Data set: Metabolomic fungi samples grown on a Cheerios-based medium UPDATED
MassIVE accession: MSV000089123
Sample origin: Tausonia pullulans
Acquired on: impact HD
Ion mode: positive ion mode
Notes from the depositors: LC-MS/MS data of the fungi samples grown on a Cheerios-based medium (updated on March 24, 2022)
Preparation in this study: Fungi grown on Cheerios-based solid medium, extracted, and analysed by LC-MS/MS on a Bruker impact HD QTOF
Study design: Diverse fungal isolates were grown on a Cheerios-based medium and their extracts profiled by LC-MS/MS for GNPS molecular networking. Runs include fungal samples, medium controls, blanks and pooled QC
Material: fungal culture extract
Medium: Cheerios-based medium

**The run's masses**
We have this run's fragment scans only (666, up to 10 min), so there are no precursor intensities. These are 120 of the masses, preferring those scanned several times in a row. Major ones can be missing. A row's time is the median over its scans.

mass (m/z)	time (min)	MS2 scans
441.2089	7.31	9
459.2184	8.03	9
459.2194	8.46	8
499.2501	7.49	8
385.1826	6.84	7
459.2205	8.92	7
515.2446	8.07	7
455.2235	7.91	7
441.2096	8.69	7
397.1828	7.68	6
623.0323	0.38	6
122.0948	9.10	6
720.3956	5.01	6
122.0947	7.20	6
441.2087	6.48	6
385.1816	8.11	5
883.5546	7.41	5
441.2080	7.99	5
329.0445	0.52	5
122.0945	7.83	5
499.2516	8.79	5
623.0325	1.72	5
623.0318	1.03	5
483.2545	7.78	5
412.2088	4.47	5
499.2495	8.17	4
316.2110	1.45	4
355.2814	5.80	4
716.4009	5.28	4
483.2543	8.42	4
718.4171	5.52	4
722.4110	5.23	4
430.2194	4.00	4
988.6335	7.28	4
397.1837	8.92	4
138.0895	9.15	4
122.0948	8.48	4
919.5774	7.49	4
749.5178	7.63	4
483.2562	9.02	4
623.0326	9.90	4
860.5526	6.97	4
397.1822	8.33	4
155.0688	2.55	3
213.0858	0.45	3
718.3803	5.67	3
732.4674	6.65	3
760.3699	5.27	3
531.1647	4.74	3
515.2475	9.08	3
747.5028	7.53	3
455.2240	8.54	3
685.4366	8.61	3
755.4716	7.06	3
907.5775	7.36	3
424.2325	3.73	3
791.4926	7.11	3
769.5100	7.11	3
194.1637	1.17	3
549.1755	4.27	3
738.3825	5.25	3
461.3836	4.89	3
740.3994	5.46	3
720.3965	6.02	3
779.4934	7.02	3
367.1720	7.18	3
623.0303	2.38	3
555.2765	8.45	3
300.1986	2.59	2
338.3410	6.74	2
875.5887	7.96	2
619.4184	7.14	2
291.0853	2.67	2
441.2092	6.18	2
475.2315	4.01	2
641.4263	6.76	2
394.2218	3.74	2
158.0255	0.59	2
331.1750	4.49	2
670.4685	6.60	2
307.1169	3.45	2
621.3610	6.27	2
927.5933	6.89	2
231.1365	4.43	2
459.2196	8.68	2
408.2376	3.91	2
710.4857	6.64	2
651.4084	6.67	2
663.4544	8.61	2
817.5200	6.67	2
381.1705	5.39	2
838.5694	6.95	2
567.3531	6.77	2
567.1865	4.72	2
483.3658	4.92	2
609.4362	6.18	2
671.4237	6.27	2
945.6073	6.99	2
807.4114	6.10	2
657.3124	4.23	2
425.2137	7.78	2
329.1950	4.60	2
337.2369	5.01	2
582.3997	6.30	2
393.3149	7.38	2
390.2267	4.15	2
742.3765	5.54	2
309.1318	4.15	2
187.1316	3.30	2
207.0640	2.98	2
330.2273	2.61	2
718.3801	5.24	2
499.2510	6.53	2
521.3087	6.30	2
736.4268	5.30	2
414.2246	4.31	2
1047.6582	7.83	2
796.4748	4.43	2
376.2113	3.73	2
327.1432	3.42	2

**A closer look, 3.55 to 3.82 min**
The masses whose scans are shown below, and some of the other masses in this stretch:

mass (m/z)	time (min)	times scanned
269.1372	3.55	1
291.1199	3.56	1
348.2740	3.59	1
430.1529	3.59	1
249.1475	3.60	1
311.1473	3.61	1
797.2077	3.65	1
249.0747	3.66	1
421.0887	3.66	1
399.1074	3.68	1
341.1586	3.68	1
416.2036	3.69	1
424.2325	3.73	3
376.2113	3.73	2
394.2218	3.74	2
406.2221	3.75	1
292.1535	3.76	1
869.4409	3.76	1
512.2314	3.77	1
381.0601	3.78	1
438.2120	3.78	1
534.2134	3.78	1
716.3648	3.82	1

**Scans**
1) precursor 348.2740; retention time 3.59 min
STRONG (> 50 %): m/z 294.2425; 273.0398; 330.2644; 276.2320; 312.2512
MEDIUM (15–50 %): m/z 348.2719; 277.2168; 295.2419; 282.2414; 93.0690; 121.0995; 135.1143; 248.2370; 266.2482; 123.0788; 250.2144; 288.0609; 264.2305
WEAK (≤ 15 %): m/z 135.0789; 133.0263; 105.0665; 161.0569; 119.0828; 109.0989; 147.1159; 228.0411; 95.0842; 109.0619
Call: Mass differences fit 2 H2O to 312.2512. Fragments with one fitting formula: 147.1159 C11H15+, 121.0995 C9H13+, 95.0842 C7H11+, 93.0690 C7H9+. Formula: undetermined. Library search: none.

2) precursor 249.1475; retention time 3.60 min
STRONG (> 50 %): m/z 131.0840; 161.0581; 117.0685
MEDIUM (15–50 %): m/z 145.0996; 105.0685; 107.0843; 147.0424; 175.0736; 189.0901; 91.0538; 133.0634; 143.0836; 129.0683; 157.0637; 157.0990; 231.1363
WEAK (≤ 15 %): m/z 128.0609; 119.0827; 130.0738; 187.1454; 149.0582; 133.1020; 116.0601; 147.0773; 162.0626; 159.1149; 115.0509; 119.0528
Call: C15H21O3+; most likely C15H20O3 as [M+H]+. No structure assigned.
Assigned peaks:
- 91.0538 = C7H7+
- 105.0685 = C8H9+
- 107.0843 = C8H11+
- 117.0685 = C9H9+
- 128.0609 = C10H8+•
- 129.0683 = C10H9+
- 131.0840 = C10H11+
- 133.0634 = C9H9O+
- 143.0836 = C11H11+
- 145.0996 = C11H13+
- 147.0424 = C9H7O2+
- 149.0582 = C9H9O2+
- 157.0990 = C12H13+ loss of C3H8O3
- 159.1149 = C12H15+ loss of C3H6O3
- 161.0581 = C10H9O2+ loss of C5H12O
- 175.0736 = C11H11O2+ loss of C4H10O
- 187.1454 = C14H19+ loss of CH2O3
- 189.0901 = C12H13O2+ loss of C3H8O
- 231.1363 = C15H19O2+ loss of H2O

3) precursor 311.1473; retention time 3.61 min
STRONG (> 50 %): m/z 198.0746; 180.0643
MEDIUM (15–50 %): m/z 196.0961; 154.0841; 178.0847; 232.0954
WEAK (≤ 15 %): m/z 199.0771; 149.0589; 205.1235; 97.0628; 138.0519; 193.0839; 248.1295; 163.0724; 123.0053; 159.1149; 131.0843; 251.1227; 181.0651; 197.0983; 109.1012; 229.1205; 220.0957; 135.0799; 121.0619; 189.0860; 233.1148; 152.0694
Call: Best ion formula, uncertain: C16H23O6+. A better scan would help confirm this.

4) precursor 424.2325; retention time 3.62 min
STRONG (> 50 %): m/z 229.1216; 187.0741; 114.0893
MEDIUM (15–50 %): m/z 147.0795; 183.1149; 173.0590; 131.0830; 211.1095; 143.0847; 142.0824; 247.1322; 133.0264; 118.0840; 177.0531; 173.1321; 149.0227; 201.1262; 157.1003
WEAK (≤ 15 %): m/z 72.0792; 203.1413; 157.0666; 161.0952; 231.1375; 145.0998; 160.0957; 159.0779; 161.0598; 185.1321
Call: Fragments with one fitting formula: 160.0957 C7H14NO3+, 157.1003 C12H13+, 145.0998 C11H13+, 143.0847 C11H11+. Formula: undetermined. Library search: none.

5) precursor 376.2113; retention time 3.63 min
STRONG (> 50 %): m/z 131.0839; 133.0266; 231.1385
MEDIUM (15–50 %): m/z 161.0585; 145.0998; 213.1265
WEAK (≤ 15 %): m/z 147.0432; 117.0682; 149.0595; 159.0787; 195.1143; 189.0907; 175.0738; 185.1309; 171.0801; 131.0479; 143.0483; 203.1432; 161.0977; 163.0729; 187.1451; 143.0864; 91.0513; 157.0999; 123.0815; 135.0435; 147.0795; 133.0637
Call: Composition C21H30NO5+; not identified further.
Assigned peaks:
- 117.0682 = C9H9+
- 131.0479 = C9H7O+
- 131.0839 = C10H11+
- 133.0266 = C8H5O2+
- 133.0637 = C9H9O+
- 135.0435 = C8H7O2+
- 143.0483 = C10H7O+
- 145.0998 = C11H13+
- 147.0432 = C9H7O2+
- 147.0795 = C10H11O+
- 157.0999 = C12H13+
- 159.0787 = C11H11O+
- 161.0585 = C10H9O2+
- 163.0729 = C10H11O2+
- 175.0738 = C11H11O2+
- 185.1309 = C14H17+
- 195.1143 = C15H15+

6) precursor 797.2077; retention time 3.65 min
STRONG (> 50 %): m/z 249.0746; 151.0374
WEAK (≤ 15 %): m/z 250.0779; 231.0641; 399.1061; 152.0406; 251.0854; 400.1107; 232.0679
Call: Best ion formula, uncertain: C42H37O16+. Another ion of the same compound would help confirm this.

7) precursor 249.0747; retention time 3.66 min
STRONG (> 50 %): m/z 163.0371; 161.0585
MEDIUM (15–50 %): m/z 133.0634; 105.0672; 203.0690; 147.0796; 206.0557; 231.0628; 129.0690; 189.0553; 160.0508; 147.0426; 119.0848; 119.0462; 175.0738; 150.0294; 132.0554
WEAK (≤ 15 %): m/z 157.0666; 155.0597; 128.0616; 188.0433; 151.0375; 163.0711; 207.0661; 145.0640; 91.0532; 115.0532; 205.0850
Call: Composition C13H13O5+; not identified further.
Assigned peaks:
- 91.0532 = C7H7+
- 115.0532 = C9H7+
- 119.0848 = C9H11+
- 128.0616 = C10H8+•
- 129.0690 = C10H9+
- 132.0554 = C9H8O+•
- 133.0634 = C9H9O+
- 145.0640 = C10H9O+
- 147.0426 = C9H7O2+
- 147.0796 = C10H11O+
- 150.0294 = C8H6O3+•
- 151.0375 = C8H7O3+ loss of C5H6O2
- 160.0508 = C10H8O2+•
- 161.0585 = C10H9O2+ loss of C3H4O3
- 163.0371 = C9H7O3+ loss of C4H6O2
- 175.0738 = C11H11O2+ loss of C2H2O3
- 203.0690 = C12H11O3+ loss of CH2O2
- 205.0850 = C12H13O3+ loss of CO2
- 206.0557 = C11H10O4+•
- 231.0628 = C13H11O4+ loss of H2O

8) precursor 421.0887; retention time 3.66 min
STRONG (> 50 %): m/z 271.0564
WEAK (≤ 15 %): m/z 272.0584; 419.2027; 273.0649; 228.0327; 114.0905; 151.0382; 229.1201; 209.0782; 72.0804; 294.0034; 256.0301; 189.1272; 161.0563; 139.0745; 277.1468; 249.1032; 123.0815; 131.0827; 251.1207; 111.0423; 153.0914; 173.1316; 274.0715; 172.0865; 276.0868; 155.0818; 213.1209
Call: Best ion formula, uncertain: C21H18NaO8+.
Assigned peaks:
- 151.0382 = C8H7O3+
- 209.0782 = C11H13O4+
Candidates for C21H18O8 [M+Na]+, with the chance of each:
- Mitorubrinol, Cc1cc(O)cc(O)c1C(=O)OC1(C)C(=O)C=C2C=C(C=CCO)OC=C2C1=O (31%)
- something else (69%)

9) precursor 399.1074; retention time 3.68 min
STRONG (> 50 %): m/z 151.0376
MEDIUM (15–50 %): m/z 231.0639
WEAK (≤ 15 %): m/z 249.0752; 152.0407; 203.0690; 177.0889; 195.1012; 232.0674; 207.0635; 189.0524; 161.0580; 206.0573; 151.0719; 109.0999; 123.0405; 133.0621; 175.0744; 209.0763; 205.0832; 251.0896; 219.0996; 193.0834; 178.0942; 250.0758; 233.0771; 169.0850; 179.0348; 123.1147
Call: Tentatively Mitorubrinol, Cc1cc(O)cc(O)c1C(=O)OC1(C)C(=O)C=C2C=C(C=CCO)OC=C2C1=O or a related isomer (C21H18O8, [M+H]+).
Assigned peaks:
- 151.0376 = C8H7O3+
- 161.0580 = C10H9O2+
- 177.0889 = C11H13O2+
- 189.0524 = C11H9O3+
- 203.0690 = C12H11O3+
- 207.0635 = C11H11O4+
- 231.0639 = C13H11O4+
Candidates, with the chance of each:
- Mitorubrinol, Cc1cc(O)cc(O)c1C(=O)OC1(C)C(=O)C=C2C=C(C=CCO)OC=C2C1=O as [M+H]+ (40%)
- Montagnuphilone A, Cc1cc(O)cc(O)c1C(=O)OC1CC2=C(COC(C=CC(=O)O)=C2)C(=O)C1(C)O as [M+H-H2O]+ (4%)
- something else (56%)

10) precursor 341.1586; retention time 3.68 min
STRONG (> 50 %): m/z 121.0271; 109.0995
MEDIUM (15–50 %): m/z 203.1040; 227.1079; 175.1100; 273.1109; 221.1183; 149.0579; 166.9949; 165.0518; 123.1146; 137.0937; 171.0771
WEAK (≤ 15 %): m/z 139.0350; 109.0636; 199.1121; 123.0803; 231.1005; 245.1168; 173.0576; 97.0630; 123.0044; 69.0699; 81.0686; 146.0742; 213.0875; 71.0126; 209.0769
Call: Best ion formula, uncertain: C17H25O7+.
Assigned peaks:
- 69.0699 = C5H9+
- 71.0126 = C3H3O2+
- 81.0686 = C6H9+
- 97.0630 = C6H9O+
- 109.0636 = C7H9O+
- 109.0995 = C8H13+
- 121.0271 = C7H5O2+
- 149.0579 = C9H9O2+
- 173.0576 = C11H9O2+
- 175.1100 = C12H15O+
- 203.1040 = C13H15O2+
- 231.1005 = C14H15O3+
- 273.1109 = C16H17O4+

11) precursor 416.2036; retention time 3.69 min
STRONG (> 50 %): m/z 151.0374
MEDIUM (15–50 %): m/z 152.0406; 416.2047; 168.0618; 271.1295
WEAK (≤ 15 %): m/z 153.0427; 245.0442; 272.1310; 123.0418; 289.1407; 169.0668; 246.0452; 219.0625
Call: C21H31NNaO6+; most likely C21H31NO6 as [M+Na]+. No structure assigned. Another ion of the same compound would help confirm this.
Assigned peaks:
- 151.0374 = C8H7O3+
- 168.0618 = C6H11NNaO3+
- 271.1295 = C17H19O3+
- 416.2047 = precursor

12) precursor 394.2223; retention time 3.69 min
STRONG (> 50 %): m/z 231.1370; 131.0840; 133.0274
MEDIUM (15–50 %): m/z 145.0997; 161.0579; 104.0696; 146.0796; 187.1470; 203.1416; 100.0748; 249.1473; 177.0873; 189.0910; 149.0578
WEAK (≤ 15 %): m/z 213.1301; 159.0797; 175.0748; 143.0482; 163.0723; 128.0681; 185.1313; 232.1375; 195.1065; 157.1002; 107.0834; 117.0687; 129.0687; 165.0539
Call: Appears at about the same time as scan 11, and the two masses fit one molecule, C21H31NO6, as [M+Na]+ there and [M+H]+ here. So this ion is probably C21H32NO6+.
Assigned peaks:
- 100.0748 = C5H10NO+
- 104.0696 = C4H10NO2+
- 117.0687 = C9H9+
- 129.0687 = C10H9+
- 131.0840 = C10H11+
- 133.0274 = C8H5O2+
- 143.0482 = C10H7O+
- 145.0997 = C11H13+
- 146.0796 = C6H12NO3+
- 149.0578 = C9H9O2+
- 157.1002 = C12H13+
- 159.0797 = C11H11O+
- 161.0579 = C10H9O2+
- 165.0539 = C9H9O3+
- 185.1313 = C14H17+
- 187.1470 = C14H19+
- 203.1416 = C14H19O+
- 249.1473 = C15H21O3+

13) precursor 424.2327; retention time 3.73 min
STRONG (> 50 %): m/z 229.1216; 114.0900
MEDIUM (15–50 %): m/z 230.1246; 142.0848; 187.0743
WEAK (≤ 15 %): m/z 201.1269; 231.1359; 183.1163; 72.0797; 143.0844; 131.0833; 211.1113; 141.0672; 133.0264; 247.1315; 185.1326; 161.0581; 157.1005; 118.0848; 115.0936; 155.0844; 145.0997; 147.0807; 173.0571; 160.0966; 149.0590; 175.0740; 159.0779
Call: C22H34NO7+; most likely C22H33NO7 as [M+H]+. No structure assigned.

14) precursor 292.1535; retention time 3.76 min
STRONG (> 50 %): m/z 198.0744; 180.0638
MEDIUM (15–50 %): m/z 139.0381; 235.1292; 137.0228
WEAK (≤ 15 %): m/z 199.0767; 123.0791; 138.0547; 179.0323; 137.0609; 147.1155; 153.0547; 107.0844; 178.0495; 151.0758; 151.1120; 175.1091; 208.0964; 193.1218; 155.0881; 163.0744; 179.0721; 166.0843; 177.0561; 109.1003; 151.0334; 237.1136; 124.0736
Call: C16H22NO4+; most likely C16H21NO4 as [M+H]+. No structure assigned.
Assigned peaks:
- 107.0844 = C8H11+
- 109.1003 = C8H13+
- 123.0791 = C8H11O+
- 124.0736 = C7H10NO+
- 137.0228 = C7H5O3+
- 139.0381 = C7H7O3+
- 147.1155 = C11H15+
- 163.0744 = C10H11O2+
- 166.0843 = C9H12NO2+
- 175.1091 = C12H15O+
- 179.0323 = C9H7O4+
- 180.0638 = C9H10NO3+
- 198.0744 = C9H12NO4+ loss of C7H10

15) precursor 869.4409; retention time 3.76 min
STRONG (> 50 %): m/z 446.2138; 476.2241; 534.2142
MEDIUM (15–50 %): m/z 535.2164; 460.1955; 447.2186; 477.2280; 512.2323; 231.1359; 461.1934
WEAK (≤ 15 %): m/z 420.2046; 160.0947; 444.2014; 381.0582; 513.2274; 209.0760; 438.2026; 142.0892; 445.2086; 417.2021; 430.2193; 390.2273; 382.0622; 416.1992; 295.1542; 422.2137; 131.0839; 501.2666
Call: Comes out with scan 13, and together they fit one molecule, C22H33NO7, as [M+H]+ there and [2M+Na]+ here. That would make the ion C44H66N2NaO14+.
Assigned peaks:
- 131.0839 = C10H11+
- 160.0947 = C7H14NO3+
- 209.0760 = C9H14NaO4+
- 231.1359 = C15H19O2+
- 416.1992 = C21H31NNaO6+
- 420.2046 = C15H34NO12+
- 422.2137 = C22H32NO7+
- 430.2193 = C24H32NO6+
- 438.2026 = C29H28NO3+
- 446.2138 = C24H32NO7+
- 476.2241 = C25H34NO8+
- 534.2142 = C23H36NO13+

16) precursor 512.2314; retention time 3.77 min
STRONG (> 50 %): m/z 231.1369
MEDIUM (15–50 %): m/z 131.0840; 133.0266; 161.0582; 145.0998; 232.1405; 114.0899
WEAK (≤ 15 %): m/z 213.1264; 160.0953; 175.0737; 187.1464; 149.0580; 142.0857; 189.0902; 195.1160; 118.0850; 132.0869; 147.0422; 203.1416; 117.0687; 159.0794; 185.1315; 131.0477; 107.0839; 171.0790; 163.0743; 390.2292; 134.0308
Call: Fragments with one fitting formula: 160.0953 C7H14NO3+, 145.0998 C11H13+, 131.0840 C10H11+, 118.0850 C5H12NO2+. Formula: undetermined. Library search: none.

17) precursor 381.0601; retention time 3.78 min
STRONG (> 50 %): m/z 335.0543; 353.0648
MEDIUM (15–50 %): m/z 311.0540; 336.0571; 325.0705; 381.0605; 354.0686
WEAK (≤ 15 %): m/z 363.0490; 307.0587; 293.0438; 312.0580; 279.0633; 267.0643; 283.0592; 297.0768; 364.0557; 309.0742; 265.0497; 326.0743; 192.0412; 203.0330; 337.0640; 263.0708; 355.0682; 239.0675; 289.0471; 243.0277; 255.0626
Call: Mass differences fit C2H2O3 to 307.0587. Candidate ion formulas, none certain: C15H18NaO8S+ 0.30. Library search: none.

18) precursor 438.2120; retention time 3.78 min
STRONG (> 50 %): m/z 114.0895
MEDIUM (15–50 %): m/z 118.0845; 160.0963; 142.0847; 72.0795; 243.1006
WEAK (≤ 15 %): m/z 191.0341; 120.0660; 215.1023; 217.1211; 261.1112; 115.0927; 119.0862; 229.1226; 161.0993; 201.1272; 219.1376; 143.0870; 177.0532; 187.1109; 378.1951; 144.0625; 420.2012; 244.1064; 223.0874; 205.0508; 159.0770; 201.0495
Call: Fragments with one fitting formula: 118.0845 C5H12NO2+, 72.0795 C4H10N+. Formula: undetermined. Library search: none.

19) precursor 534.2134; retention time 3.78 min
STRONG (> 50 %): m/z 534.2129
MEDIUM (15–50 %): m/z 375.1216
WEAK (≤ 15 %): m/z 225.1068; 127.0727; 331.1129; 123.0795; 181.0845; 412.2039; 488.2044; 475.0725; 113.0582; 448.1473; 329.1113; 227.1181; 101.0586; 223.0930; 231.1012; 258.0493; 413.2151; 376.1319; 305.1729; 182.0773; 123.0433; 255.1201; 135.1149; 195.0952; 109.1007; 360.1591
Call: Mass differences fit CH2O2 to 488.2044. Fragments with one fitting formula: 135.1149 C10H15+, 123.0795 C8H11O+, 109.1007 C8H13+. Formula: undetermined. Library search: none.

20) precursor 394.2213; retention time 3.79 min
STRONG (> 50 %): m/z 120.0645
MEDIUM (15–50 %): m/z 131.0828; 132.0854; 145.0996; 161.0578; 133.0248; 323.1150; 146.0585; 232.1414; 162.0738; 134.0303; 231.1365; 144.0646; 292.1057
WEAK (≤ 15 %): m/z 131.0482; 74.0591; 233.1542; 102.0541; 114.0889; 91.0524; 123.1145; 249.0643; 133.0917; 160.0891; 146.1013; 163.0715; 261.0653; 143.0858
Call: Comes out with scan 11, and the two masses fit one molecule, C21H31NO6, as [M+Na]+ there and [M+H]+ here. That would make the ion C21H32NO6+.

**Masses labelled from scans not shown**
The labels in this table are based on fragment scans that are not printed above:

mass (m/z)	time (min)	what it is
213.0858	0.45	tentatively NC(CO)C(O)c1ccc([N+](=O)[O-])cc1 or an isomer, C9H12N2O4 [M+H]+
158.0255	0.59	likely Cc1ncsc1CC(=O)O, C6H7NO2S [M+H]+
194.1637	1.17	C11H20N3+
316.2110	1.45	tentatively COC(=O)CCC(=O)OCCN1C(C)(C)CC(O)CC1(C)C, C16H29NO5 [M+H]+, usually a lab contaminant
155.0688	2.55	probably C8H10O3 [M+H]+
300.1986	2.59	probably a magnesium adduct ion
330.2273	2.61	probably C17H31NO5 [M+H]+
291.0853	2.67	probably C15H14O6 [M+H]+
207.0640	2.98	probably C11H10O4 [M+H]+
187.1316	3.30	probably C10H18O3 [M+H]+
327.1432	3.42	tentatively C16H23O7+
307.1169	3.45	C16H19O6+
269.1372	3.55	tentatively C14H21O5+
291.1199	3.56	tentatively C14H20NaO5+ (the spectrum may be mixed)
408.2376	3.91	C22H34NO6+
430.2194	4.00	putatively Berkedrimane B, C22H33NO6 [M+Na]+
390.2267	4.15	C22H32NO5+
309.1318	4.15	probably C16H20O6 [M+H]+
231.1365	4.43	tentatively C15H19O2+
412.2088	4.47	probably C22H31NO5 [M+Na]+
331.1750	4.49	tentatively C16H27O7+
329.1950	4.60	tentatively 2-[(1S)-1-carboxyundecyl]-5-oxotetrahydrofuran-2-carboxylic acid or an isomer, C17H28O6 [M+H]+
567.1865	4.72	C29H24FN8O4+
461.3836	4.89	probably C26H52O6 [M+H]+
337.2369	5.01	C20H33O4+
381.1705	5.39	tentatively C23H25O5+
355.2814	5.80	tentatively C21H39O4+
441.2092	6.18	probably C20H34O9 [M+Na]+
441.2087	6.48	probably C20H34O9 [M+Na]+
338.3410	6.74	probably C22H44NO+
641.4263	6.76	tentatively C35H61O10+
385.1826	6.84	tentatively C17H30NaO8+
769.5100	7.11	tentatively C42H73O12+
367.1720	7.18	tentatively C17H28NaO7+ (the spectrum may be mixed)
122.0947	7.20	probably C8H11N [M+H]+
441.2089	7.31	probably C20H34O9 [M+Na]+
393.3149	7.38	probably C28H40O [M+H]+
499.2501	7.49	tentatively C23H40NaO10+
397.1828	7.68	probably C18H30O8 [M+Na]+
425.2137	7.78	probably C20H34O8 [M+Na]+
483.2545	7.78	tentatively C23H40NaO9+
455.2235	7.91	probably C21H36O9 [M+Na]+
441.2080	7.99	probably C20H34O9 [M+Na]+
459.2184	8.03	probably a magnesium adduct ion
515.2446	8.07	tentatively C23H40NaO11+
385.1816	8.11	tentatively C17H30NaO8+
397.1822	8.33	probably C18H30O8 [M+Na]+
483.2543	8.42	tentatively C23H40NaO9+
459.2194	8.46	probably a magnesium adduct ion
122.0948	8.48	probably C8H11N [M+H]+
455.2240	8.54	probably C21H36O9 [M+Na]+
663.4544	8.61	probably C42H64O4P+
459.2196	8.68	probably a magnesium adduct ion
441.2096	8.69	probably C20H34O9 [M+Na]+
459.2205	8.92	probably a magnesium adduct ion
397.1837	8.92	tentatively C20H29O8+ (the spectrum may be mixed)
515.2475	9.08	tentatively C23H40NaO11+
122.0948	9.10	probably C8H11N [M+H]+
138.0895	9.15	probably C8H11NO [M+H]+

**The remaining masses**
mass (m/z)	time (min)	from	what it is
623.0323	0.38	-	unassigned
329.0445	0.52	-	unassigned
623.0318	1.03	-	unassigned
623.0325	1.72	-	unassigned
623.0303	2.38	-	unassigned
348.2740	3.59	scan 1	unassigned
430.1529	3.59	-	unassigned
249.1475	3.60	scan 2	probably C15H20O3 [M+H]+
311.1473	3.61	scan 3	tentatively C16H23O6+
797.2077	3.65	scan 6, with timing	probably [2M+H]+ of the molecule that gives 399.1074 (tentatively Mitorubrinol or an isomer)
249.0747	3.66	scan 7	C13H13O5+
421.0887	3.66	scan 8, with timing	probably [M+Na]+ of the molecule that gives 399.1074 (tentatively Mitorubrinol or an isomer)
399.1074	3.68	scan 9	tentatively Mitorubrinol or an isomer, C21H18O8 [M+H]+
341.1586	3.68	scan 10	tentatively C17H25O7+
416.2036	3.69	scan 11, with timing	probably [M+Na]+ of the molecule that gives 394.2218 (C21H31NO6)
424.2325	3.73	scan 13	probably C22H33NO7 [M+H]+
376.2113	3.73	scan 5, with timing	probably [M+H-H2O]+ of the molecule that gives 394.2218 (C21H31NO6)
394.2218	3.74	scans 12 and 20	probably C21H31NO6 [M+H]+
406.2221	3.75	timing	probably [M+H-H2O]+ of the molecule that gives 424.2325 (C22H33NO7)
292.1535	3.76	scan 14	probably C16H21NO4 [M+H]+
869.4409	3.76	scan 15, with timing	probably [2M+Na]+ of the molecule that gives 424.2325 (C22H33NO7)
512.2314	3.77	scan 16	unassigned
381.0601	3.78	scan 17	unassigned
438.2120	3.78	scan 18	unassigned
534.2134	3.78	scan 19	unassigned
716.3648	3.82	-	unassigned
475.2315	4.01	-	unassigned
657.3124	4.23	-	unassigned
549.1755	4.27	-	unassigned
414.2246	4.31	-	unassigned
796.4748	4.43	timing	probably [2M+NH4]+ of the molecule that gives 412.2088 (C22H31NO5)
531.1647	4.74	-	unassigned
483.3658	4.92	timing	probably [M+Na]+ of the molecule that gives 461.3836 (C26H52O6)
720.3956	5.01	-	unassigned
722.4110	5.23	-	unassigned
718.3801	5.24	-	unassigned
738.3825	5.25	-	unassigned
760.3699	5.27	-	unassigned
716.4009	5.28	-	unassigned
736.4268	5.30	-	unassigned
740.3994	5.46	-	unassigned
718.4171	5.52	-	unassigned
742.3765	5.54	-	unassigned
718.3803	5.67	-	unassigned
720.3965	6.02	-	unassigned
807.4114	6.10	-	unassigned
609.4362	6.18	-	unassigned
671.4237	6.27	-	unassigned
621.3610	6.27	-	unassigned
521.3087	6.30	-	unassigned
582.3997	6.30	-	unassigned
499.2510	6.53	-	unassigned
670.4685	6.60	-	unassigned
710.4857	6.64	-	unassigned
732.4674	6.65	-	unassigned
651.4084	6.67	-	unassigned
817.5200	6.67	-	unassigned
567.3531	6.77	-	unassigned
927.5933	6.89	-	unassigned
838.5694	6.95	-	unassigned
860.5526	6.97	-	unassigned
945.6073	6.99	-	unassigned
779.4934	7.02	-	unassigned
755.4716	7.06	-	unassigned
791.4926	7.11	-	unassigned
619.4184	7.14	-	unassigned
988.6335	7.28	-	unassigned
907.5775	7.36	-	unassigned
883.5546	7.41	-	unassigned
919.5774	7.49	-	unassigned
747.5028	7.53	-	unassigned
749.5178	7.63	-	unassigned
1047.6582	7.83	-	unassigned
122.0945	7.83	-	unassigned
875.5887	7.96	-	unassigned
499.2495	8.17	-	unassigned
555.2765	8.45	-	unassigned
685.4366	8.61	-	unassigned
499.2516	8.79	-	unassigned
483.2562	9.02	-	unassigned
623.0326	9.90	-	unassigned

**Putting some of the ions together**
- At 3.68 min, 3 masses probably come from one molecule, tentatively Mitorubrinol or an isomer (C21H18O8): 399.1074 [M+H]+, 421.0887 [M+Na]+ and 797.2077 [2M+H]+.
- At 3.73 min, 3 masses probably come from one molecule, C22H33NO7: 424.2325 [M+H]+, 406.2221 [M+H-H2O]+ and 869.4409 [2M+Na]+.
- At 3.74 min, 3 masses probably come from one molecule, C21H31NO6: 394.2218 [M+H]+, 416.2036 [M+Na]+ and 376.2113 [M+H-H2O]+.
- At 4.47 min, 2 masses probably come from one molecule, C22H31NO5: 412.2088 [M+Na]+ and 796.4748 [2M+NH4]+.
- At 4.89 min, 2 masses probably come from one molecule, C26H52O6: 461.3836 [M+H]+ and 483.3658 [M+Na]+.